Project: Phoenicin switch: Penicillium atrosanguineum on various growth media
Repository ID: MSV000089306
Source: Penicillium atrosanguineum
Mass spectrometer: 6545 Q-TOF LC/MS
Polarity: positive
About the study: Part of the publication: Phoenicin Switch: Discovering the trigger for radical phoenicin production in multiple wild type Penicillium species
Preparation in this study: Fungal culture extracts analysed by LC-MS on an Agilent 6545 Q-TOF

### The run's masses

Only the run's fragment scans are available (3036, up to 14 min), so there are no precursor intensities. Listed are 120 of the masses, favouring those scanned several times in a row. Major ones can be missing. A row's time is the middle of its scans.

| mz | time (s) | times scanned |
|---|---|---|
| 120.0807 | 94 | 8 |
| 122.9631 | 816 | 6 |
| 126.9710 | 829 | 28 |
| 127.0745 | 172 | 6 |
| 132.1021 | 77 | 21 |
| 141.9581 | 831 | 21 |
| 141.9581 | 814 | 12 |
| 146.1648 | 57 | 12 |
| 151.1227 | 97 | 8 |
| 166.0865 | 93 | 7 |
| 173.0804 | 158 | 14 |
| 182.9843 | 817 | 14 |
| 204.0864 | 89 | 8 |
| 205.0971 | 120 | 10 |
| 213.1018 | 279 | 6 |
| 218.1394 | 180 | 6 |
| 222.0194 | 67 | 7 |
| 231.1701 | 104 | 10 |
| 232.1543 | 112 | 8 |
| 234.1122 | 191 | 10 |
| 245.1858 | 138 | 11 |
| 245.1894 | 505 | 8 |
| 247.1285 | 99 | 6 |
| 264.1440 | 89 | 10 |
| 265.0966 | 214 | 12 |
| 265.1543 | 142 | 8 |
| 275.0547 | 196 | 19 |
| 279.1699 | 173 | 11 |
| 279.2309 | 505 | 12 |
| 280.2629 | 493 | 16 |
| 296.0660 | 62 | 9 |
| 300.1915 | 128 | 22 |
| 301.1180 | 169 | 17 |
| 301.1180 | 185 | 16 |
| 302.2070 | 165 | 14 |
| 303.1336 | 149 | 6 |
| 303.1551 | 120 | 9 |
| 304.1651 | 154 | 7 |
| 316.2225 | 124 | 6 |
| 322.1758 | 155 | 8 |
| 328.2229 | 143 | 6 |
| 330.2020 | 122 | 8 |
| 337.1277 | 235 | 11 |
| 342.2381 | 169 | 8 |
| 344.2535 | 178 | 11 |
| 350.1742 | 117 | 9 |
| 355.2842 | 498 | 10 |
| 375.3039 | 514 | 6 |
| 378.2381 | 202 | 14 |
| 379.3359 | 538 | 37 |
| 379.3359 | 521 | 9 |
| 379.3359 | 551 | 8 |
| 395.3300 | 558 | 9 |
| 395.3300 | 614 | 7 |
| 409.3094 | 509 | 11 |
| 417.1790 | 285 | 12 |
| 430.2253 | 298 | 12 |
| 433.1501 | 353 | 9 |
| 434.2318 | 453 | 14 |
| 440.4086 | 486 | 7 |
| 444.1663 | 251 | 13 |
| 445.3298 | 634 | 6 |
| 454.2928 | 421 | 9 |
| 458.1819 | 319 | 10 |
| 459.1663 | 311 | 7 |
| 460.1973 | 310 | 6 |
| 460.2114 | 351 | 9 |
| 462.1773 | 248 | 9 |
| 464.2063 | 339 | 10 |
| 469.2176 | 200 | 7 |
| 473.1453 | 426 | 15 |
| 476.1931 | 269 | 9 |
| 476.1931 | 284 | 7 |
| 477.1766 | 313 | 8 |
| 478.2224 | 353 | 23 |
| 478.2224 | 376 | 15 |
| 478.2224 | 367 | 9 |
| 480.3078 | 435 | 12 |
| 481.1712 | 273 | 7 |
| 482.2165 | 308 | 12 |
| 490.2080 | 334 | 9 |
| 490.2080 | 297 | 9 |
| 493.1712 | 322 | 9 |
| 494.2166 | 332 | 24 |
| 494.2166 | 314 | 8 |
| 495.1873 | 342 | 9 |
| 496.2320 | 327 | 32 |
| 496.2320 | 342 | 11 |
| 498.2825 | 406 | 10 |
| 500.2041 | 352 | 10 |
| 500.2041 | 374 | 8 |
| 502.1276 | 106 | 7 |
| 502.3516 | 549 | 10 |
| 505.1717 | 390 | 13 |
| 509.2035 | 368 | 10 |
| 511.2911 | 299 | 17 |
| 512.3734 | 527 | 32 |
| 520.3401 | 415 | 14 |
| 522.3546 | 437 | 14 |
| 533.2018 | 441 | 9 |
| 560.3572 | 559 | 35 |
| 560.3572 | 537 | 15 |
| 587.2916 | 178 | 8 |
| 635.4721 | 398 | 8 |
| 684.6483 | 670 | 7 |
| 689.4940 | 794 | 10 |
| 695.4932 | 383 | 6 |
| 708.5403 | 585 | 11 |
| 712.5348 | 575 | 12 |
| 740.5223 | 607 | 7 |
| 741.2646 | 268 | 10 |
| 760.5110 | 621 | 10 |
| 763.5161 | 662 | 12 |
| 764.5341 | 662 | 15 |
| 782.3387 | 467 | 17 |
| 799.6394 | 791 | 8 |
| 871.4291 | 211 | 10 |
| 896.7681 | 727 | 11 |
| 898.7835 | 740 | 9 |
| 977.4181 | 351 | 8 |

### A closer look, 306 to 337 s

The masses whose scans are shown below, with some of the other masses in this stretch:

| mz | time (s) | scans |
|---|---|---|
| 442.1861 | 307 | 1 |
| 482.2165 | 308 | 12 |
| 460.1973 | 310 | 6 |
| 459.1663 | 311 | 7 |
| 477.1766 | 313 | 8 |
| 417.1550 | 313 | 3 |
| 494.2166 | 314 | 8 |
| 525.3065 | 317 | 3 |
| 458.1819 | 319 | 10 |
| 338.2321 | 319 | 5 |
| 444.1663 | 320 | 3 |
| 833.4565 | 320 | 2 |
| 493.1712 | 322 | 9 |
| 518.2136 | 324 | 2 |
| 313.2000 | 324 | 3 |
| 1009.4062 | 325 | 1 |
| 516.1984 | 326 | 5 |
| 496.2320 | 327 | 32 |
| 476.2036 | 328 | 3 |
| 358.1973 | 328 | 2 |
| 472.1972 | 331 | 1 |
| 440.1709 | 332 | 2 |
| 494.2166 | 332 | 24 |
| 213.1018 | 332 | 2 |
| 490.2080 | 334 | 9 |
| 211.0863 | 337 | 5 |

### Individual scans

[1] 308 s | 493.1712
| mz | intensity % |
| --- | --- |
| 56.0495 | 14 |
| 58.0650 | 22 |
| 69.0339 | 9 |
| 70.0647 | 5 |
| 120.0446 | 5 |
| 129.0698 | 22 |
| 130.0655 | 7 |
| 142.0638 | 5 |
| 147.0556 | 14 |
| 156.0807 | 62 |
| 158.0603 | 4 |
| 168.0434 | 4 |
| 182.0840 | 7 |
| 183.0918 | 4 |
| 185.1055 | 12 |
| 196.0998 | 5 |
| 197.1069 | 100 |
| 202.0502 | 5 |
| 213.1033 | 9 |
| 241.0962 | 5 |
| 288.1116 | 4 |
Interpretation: Ion C25H25N4O7+, likely [M+H]+ of C25H24N4O7; structure open. Estimated probability 0.91.
Fragment ions: 56.0495 C3H6N+; 58.0650 C3H8N+; 69.0339 C4H5O+; 70.0647 C4H8N+; 120.0446 C7H6NO+; 129.0698 C10H9+; 130.0655 C9H8N+; 147.0556 C8H7N2O+; 156.0807 C11H10N+; 158.0603 C10H8NO+; 168.0434 C11H6NO+; 183.0918 C12H11N2+; 197.1069 C13H13N2+; 202.0502 C11H8NO3+; 241.0962 C14H13N2O2+; 288.1116 C18H14N3O+

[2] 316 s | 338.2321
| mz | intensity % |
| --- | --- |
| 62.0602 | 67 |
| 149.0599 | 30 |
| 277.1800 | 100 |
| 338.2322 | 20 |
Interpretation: Ion C19H32NO4+, likely [M+H]+ of C19H31NO4; structure open. Estimated probability 0.80.
Fragment ions: 62.0602 C2H8NO+; 149.0599 C9H9O2+; 277.1800 C17H25O3+; 338.2322 C19H32NO4+ precursor

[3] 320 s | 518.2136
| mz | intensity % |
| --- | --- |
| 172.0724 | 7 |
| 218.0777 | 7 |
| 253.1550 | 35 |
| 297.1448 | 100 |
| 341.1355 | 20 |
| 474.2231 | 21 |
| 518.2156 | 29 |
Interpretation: Ion formula probably C28H33NNaO7+. Estimated probability 0.62.
Fragment ions: 172.0724 C9H11NNaO+; 218.0777 C10H13NNaO3+; 253.1550 C16H22NaO+; 297.1448 C17H22NaO3+; 341.1355 C18H22NaO5+; 474.2231 C27H33NNaO5+; 518.2156 C28H33NNaO7+ precursor

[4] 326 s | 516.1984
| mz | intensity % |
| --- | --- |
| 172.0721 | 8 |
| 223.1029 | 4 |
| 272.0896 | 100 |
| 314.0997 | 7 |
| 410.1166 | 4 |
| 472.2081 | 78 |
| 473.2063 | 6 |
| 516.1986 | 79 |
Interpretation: Ion C28H31NNaO7+, likely [M+Na]+ of C28H31NO7; structure open. Estimated probability 0.84.
Fragment ions: 172.0721 C9H11NNaO+; 272.0896 C13H15NNaO4+; 314.0997 C15H17NNaO5+; 472.2081 C27H31NNaO5+; 516.1986 C28H31NNaO7+ precursor

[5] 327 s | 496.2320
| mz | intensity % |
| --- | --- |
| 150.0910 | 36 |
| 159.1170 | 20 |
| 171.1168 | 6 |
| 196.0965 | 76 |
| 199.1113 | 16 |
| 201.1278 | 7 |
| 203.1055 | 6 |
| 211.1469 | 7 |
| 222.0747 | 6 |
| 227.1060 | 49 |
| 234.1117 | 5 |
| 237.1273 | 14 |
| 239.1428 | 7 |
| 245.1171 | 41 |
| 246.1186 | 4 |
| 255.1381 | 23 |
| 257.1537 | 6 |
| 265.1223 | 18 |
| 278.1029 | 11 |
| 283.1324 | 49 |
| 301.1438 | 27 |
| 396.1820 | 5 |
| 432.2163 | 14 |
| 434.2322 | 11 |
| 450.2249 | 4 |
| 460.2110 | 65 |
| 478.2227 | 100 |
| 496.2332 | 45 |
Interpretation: The ion is C28H34NO7+. Estimated probability 0.92.
Fragment ions: 150.0910 C9H12NO+; 159.1170 C12H15+; 171.1168 C13H15+; 196.0965 C10H14NO3+; 199.1113 C14H15O+; 201.1278 C14H17O+; 203.1055 C13H15O2+; 211.1469 C16H19+; 227.1060 C15H15O2+; 234.1117 C13H16NO3+; 237.1273 C17H17O+; 239.1428 C17H19O+; 245.1171 C15H17O3+; 255.1381 C17H19O2+; 257.1537 C17H21O2+; 265.1223 C18H17O2+; 278.1029 C14H16NO5+; 283.1324 C18H19O3+; 301.1438 C18H21O4+; 396.1820 C23H26NO5+; 432.2163 C27H30NO4+; 434.2322 C27H32NO4+; 460.2110 C28H30NO5+; 478.2227 C28H32NO6+; 496.2332 C28H34NO7+ precursor

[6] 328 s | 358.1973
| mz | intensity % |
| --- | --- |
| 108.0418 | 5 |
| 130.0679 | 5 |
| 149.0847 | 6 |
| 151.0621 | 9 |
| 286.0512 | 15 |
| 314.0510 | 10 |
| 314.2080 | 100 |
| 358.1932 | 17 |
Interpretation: Ion formula probably C19H29NNaO4+. This ion alone may not settle the call. Estimated probability 0.50.
Fragment ions: 108.0418 C4H7NNaO+; 314.2080 C18H29NNaO2+

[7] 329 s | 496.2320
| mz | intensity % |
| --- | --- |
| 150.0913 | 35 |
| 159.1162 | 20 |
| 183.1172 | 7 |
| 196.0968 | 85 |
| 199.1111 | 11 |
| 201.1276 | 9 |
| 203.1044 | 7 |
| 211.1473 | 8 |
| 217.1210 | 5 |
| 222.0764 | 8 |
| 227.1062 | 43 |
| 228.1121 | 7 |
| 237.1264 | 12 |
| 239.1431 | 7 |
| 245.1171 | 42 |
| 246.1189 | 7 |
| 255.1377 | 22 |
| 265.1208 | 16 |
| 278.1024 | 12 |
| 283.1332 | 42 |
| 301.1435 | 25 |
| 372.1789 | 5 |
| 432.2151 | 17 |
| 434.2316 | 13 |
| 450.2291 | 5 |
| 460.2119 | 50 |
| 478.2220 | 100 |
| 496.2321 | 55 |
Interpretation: The ion is C28H34NO7+. Estimated probability 0.92.
Fragment ions: 150.0913 C9H12NO+; 159.1162 C12H15+; 183.1172 C14H15+; 196.0968 C10H14NO3+; 199.1111 C14H15O+; 201.1276 C14H17O+; 211.1473 C16H19+; 222.0764 C11H12NO4+; 227.1062 C15H15O2+; 237.1264 C17H17O+; 239.1431 C17H19O+; 245.1171 C15H17O3+; 255.1377 C17H19O2+; 265.1208 C18H17O2+; 278.1024 C14H16NO5+; 283.1332 C18H19O3+; 301.1435 C18H21O4+; 372.1789 C21H26NO5+; 432.2151 C27H30NO4+; 434.2316 C27H32NO4+; 450.2291 C27H32NO5+; 460.2119 C28H30NO5+; 478.2220 C28H32NO6+; 496.2321 C28H34NO7+ precursor

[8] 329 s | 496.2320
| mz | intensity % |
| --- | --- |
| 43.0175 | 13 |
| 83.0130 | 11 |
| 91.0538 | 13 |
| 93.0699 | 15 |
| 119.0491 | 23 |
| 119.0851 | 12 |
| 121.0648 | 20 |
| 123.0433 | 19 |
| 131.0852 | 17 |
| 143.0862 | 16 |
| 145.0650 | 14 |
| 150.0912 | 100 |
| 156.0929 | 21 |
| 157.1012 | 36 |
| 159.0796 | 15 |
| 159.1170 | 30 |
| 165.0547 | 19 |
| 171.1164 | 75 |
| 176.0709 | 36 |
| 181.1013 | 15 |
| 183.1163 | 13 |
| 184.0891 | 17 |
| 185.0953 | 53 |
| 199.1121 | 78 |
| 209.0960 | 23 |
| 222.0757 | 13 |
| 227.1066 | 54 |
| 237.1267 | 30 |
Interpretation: The ion is C28H34NO7+. Estimated probability 0.91.
Fragment ions: 43.0175 C2H3O+; 83.0130 C4H3O2+; 91.0538 C7H7+; 93.0699 C7H9+; 119.0491 C8H7O+; 119.0851 C9H11+; 121.0648 C8H9O+; 123.0433 C7H7O2+; 131.0852 C10H11+; 143.0862 C11H11+; 145.0650 C10H9O+; 150.0912 C9H12NO+; 156.0929 C12H12+•; 157.1012 C12H13+; 159.0796 C11H11O+; 159.1170 C12H15+; 165.0547 C9H9O3+; 171.1164 C13H15+; 176.0709 C10H10NO2+; 181.1013 C14H13+; 183.1163 C14H15+; 184.0891 C13H12O+•; 185.0953 C13H13O+; 199.1121 C14H15O+; 209.0960 C15H13O+; 222.0757 C11H12NO4+; 227.1066 C15H15O2+; 237.1267 C17H17O+

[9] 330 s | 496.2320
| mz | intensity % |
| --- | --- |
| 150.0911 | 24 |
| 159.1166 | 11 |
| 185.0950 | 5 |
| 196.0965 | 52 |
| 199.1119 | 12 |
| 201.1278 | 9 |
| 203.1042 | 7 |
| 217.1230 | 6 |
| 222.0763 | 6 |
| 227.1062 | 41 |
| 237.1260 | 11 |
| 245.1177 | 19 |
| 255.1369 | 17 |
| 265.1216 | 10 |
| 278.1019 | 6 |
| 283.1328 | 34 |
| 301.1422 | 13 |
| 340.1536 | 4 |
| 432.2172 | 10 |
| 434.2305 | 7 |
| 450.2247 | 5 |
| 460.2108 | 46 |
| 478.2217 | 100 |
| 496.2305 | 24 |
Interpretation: The ion is C28H34NO7+. Estimated probability 0.92.
Fragment ions: 150.0911 C9H12NO+; 159.1166 C12H15+; 185.0950 C13H13O+; 196.0965 C10H14NO3+; 199.1119 C14H15O+; 201.1278 C14H17O+; 217.1230 C14H17O2+; 222.0763 C11H12NO4+; 227.1062 C15H15O2+; 245.1177 C15H17O3+; 255.1369 C17H19O2+; 265.1216 C18H17O2+; 278.1019 C14H16NO5+; 283.1328 C18H19O3+; 301.1422 C18H21O4+; 340.1536 C20H22NO4+; 432.2172 C27H30NO4+; 434.2305 C27H32NO4+; 460.2108 C28H30NO5+; 478.2217 C28H32NO6+; 496.2305 C28H34NO7+ precursor

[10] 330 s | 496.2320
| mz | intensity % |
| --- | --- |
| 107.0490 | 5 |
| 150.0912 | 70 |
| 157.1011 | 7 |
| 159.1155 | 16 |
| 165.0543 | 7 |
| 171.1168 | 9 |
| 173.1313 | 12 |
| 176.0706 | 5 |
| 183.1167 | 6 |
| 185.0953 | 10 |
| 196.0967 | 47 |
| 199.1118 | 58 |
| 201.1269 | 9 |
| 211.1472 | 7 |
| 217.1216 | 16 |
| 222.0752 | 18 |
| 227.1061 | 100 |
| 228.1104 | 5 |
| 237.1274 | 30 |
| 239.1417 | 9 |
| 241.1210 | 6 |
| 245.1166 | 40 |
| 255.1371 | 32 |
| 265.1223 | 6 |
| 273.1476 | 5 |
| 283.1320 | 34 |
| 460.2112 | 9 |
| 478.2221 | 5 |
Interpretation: Ion formula probably C28H34NO7+. Estimated probability 0.76.
Fragment ions: 107.0490 C7H7O+; 150.0912 C9H12NO+; 157.1011 C12H13+; 165.0543 C9H9O3+; 171.1168 C13H15+; 173.1313 C13H17+; 176.0706 C10H10NO2+; 183.1167 C14H15+; 185.0953 C13H13O+; 196.0967 C10H14NO3+; 199.1118 C14H15O+; 201.1269 C14H17O+; 211.1472 C16H19+; 217.1216 C14H17O2+; 222.0752 C11H12NO4+; 227.1061 C15H15O2+; 237.1274 C17H17O+; 239.1417 C17H19O+; 241.1210 C16H17O2+; 245.1166 C15H17O3+; 255.1371 C17H19O2+; 265.1223 C18H17O2+; 273.1476 C17H21O3+; 283.1320 C18H19O3+; 460.2112 C28H30NO5+; 478.2221 C28H32NO6+

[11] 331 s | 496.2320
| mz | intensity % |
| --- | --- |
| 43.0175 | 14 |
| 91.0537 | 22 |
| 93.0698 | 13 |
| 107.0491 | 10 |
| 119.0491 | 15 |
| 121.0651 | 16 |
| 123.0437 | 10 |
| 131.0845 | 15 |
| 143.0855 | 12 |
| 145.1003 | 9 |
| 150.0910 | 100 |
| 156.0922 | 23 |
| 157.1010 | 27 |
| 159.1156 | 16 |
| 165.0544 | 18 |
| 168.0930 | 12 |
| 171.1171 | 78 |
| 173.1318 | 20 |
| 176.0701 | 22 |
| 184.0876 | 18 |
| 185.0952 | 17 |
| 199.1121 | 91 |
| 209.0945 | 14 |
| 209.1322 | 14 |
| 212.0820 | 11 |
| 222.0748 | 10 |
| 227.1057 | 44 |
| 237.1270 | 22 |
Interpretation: The ion is C28H34NO7+. Estimated probability 0.91.
Fragment ions: 43.0175 C2H3O+; 91.0537 C7H7+; 93.0698 C7H9+; 107.0491 C7H7O+; 119.0491 C8H7O+; 121.0651 C8H9O+; 123.0437 C7H7O2+; 131.0845 C10H11+; 143.0855 C11H11+; 145.1003 C11H13+; 150.0910 C9H12NO+; 156.0922 C12H12+•; 157.1010 C12H13+; 165.0544 C9H9O3+; 168.0930 C13H12+•; 171.1171 C13H15+; 173.1318 C13H17+; 176.0701 C10H10NO2+; 184.0876 C13H12O+•; 185.0952 C13H13O+; 199.1121 C14H15O+; 209.1322 C16H17+; 212.0820 C14H12O2+•; 227.1057 C15H15O2+; 237.1270 C17H17O+

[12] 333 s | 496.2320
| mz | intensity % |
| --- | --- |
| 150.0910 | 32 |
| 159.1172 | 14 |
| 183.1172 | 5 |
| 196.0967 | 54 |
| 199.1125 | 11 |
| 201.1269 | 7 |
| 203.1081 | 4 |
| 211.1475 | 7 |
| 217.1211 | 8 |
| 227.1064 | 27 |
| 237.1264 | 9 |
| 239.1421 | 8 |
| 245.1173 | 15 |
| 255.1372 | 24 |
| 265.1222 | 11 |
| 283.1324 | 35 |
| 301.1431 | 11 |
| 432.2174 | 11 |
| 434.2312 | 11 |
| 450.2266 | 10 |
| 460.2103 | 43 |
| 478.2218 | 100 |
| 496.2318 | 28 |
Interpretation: The ion is C28H34NO7+. Estimated probability 0.92.
Fragment ions: 150.0910 C9H12NO+; 159.1172 C12H15+; 183.1172 C14H15+; 196.0967 C10H14NO3+; 199.1125 C14H15O+; 201.1269 C14H17O+; 211.1475 C16H19+; 217.1211 C14H17O2+; 227.1064 C15H15O2+; 237.1264 C17H17O+; 239.1421 C17H19O+; 245.1173 C15H17O3+; 255.1372 C17H19O2+; 265.1222 C18H17O2+; 283.1324 C18H19O3+; 301.1431 C18H21O4+; 432.2174 C27H30NO4+; 434.2312 C27H32NO4+; 450.2266 C27H32NO5+; 460.2103 C28H30NO5+; 478.2218 C28H32NO6+; 496.2318 C28H34NO7+ precursor

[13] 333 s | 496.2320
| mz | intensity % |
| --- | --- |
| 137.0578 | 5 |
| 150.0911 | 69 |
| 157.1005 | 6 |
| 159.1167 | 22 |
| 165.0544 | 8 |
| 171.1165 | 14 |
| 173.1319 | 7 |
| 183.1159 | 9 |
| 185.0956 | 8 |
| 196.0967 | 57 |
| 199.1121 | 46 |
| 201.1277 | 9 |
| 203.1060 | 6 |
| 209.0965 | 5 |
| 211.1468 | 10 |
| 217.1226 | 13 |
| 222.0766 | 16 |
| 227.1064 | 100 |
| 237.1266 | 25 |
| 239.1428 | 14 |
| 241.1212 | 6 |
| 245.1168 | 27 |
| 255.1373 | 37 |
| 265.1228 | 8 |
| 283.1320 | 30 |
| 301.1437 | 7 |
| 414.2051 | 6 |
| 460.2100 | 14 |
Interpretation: Ion formula probably C28H34NO7+. Estimated probability 0.76.
Fragment ions: 150.0911 C9H12NO+; 157.1005 C12H13+; 159.1167 C12H15+; 165.0544 C9H9O3+; 171.1165 C13H15+; 173.1319 C13H17+; 183.1159 C14H15+; 185.0956 C13H13O+; 196.0967 C10H14NO3+; 199.1121 C14H15O+; 201.1277 C14H17O+; 203.1060 C13H15O2+; 209.0965 C15H13O+; 217.1226 C14H17O2+; 222.0766 C11H12NO4+; 227.1064 C15H15O2+; 237.1266 C17H17O+; 239.1428 C17H19O+; 241.1212 C16H17O2+; 245.1168 C15H17O3+; 255.1373 C17H19O2+; 265.1228 C18H17O2+; 283.1320 C18H19O3+; 301.1437 C18H21O4+; 414.2051 C27H28NO3+; 460.2100 C28H30NO5+

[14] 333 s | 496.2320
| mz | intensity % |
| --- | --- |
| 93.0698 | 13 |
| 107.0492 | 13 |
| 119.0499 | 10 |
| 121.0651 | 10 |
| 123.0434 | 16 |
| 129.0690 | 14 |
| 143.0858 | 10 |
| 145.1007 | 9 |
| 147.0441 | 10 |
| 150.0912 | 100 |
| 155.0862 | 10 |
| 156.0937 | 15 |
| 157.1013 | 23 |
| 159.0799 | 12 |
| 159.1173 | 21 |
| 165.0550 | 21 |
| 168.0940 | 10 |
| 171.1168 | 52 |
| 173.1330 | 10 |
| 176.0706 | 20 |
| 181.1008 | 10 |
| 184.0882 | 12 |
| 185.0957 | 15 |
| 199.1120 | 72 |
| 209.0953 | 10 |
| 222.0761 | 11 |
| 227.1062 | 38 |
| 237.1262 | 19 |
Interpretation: The ion is C28H34NO7+. Estimated probability 0.91.
Fragment ions: 93.0698 C7H9+; 107.0492 C7H7O+; 119.0499 C8H7O+; 121.0651 C8H9O+; 123.0434 C7H7O2+; 129.0690 C10H9+; 143.0858 C11H11+; 145.1007 C11H13+; 147.0441 C9H7O2+; 150.0912 C9H12NO+; 155.0862 C12H11+; 156.0937 C12H12+•; 157.1013 C12H13+; 159.0799 C11H11O+; 159.1173 C12H15+; 165.0550 C9H9O3+; 171.1168 C13H15+; 173.1330 C13H17+; 176.0706 C10H10NO2+; 181.1008 C14H13+; 184.0882 C13H12O+•; 185.0957 C13H13O+; 199.1120 C14H15O+; 209.0953 C15H13O+; 222.0761 C11H12NO4+; 227.1062 C15H15O2+; 237.1262 C17H17O+

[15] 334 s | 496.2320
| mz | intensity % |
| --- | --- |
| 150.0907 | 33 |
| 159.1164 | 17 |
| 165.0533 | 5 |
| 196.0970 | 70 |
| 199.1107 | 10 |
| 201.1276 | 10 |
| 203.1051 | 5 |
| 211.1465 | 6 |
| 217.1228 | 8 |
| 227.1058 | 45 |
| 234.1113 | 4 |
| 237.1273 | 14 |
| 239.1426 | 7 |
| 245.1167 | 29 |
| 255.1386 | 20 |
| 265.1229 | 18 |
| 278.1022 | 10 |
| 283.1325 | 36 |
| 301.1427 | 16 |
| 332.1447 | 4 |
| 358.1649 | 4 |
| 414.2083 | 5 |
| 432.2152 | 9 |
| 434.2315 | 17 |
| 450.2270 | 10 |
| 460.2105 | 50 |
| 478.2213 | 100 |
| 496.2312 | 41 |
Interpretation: The ion is C28H34NO7+. Estimated probability 0.92.
Fragment ions: 150.0907 C9H12NO+; 159.1164 C12H15+; 196.0970 C10H14NO3+; 199.1107 C14H15O+; 201.1276 C14H17O+; 217.1228 C14H17O2+; 227.1058 C15H15O2+; 234.1113 C13H16NO3+; 237.1273 C17H17O+; 239.1426 C17H19O+; 245.1167 C15H17O3+; 255.1386 C17H19O2+; 265.1229 C18H17O2+; 278.1022 C14H16NO5+; 283.1325 C18H19O3+; 301.1427 C18H21O4+; 332.1447 C25H18N+; 358.1649 C20H24NO5+; 432.2152 C27H30NO4+; 434.2315 C27H32NO4+; 450.2270 C27H32NO5+; 460.2105 C28H30NO5+; 478.2213 C28H32NO6+; 496.2312 C28H34NO7+ precursor

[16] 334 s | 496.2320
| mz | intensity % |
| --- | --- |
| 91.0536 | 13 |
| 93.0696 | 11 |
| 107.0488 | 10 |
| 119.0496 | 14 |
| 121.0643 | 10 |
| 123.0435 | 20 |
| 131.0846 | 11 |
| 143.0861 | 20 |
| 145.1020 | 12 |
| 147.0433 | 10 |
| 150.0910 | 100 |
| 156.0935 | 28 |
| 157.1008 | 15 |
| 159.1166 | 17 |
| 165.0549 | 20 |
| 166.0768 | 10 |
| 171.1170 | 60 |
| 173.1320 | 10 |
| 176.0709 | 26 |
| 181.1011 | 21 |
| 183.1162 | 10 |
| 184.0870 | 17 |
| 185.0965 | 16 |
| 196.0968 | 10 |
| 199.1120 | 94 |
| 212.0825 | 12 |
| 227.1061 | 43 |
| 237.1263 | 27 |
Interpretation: The ion is C28H34NO7+. Estimated probability 0.91.
Fragment ions: 91.0536 C7H7+; 93.0696 C7H9+; 107.0488 C7H7O+; 119.0496 C8H7O+; 121.0643 C8H9O+; 123.0435 C7H7O2+; 131.0846 C10H11+; 143.0861 C11H11+; 145.1020 C11H13+; 147.0433 C9H7O2+; 150.0910 C9H12NO+; 156.0935 C12H12+•; 157.1008 C12H13+; 159.1166 C12H15+; 165.0549 C9H9O3+; 171.1170 C13H15+; 173.1320 C13H17+; 176.0709 C10H10NO2+; 181.1011 C14H13+; 183.1162 C14H15+; 185.0965 C13H13O+; 196.0968 C10H14NO3+; 199.1120 C14H15O+; 212.0825 C14H12O2+•; 227.1061 C15H15O2+; 237.1263 C17H17O+

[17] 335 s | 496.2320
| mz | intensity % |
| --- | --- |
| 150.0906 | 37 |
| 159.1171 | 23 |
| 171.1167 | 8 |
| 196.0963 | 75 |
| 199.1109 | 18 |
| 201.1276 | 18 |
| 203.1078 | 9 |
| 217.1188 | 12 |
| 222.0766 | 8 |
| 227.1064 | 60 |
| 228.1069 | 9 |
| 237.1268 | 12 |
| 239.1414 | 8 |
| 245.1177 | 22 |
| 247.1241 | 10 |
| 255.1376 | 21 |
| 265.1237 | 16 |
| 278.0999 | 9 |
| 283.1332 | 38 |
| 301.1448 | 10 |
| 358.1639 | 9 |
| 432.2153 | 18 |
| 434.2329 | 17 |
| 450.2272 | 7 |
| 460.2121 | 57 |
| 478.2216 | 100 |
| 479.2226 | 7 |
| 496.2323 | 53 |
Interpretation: The ion is C28H34NO7+. Estimated probability 0.92.
Fragment ions: 150.0906 C9H12NO+; 159.1171 C12H15+; 171.1167 C13H15+; 196.0963 C10H14NO3+; 199.1109 C14H15O+; 201.1276 C14H17O+; 222.0766 C11H12NO4+; 227.1064 C15H15O2+; 237.1268 C17H17O+; 245.1177 C15H17O3+; 255.1376 C17H19O2+; 283.1332 C18H19O3+; 358.1639 C20H24NO5+; 432.2153 C27H30NO4+; 434.2329 C27H32NO4+; 450.2272 C27H32NO5+; 460.2121 C28H30NO5+; 478.2216 C28H32NO6+; 496.2323 C28H34NO7+ precursor

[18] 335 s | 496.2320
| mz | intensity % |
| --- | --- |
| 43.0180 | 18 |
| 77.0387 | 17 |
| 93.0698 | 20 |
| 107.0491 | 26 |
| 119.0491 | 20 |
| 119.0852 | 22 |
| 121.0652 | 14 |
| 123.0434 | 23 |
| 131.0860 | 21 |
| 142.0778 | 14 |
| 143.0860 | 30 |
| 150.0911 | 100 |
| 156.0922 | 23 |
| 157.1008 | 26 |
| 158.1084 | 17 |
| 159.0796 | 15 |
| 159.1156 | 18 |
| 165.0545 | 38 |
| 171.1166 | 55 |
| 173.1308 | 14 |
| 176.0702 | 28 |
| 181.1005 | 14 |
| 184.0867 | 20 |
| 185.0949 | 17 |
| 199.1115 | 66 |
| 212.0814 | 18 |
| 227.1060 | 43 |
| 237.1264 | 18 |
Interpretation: The ion is C28H34NO7+. Estimated probability 0.91.
Fragment ions: 43.0180 C2H3O+; 77.0387 C6H5+; 93.0698 C7H9+; 107.0491 C7H7O+; 119.0491 C8H7O+; 119.0852 C9H11+; 121.0652 C8H9O+; 123.0434 C7H7O2+; 131.0860 C10H11+; 142.0778 C11H10+•; 143.0860 C11H11+; 150.0911 C9H12NO+; 156.0922 C12H12+•; 157.1008 C12H13+; 158.1084 C12H14+•; 159.0796 C11H11O+; 165.0545 C9H9O3+; 171.1166 C13H15+; 176.0702 C10H10NO2+; 181.1005 C14H13+; 185.0949 C13H13O+; 199.1115 C14H15O+; 227.1060 C15H15O2+; 237.1264 C17H17O+

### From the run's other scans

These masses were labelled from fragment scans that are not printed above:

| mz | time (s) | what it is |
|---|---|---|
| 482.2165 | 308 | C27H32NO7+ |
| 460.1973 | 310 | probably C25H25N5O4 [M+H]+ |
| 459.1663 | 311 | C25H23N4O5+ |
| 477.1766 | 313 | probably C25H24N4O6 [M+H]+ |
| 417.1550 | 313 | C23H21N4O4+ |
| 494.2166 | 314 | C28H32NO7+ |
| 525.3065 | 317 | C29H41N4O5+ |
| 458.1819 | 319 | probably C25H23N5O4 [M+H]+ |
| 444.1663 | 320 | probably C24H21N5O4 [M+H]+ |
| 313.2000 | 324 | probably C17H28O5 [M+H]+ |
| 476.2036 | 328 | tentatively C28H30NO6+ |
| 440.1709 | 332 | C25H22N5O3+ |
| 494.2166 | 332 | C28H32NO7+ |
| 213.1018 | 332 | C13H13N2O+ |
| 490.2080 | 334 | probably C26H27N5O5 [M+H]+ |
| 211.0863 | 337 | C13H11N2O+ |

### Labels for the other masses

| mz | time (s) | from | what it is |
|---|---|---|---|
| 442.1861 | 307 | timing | probably [M+H-H2O]+ of the molecule that gives 460.1973 (C25H25N5O4) |
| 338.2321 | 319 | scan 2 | probably C19H31NO4 [M+H]+ |
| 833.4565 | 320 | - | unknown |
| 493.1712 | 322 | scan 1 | probably C25H24N4O7 [M+H]+ |
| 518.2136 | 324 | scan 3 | tentatively C28H33NNaO7+ |
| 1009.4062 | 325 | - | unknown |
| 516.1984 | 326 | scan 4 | probably C28H31NO7 [M+Na]+ |
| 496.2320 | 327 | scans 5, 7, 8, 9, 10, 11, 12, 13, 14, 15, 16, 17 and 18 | C28H34NO7+ |
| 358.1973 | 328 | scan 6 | tentatively C19H29NNaO4+ |
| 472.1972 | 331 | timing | probably [M+H-H2O]+ of the molecule that gives 490.2080 (C26H27N5O5) |

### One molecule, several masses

- At 310 s, 2 masses probably come from one molecule, C25H25N5O4: 460.1973 [M+H]+ and 442.1861 [M+H-H2O]+.
- At 334 s, 2 masses probably come from one molecule, C26H27N5O5: 490.2080 [M+H]+ and 472.1972 [M+H-H2O]+.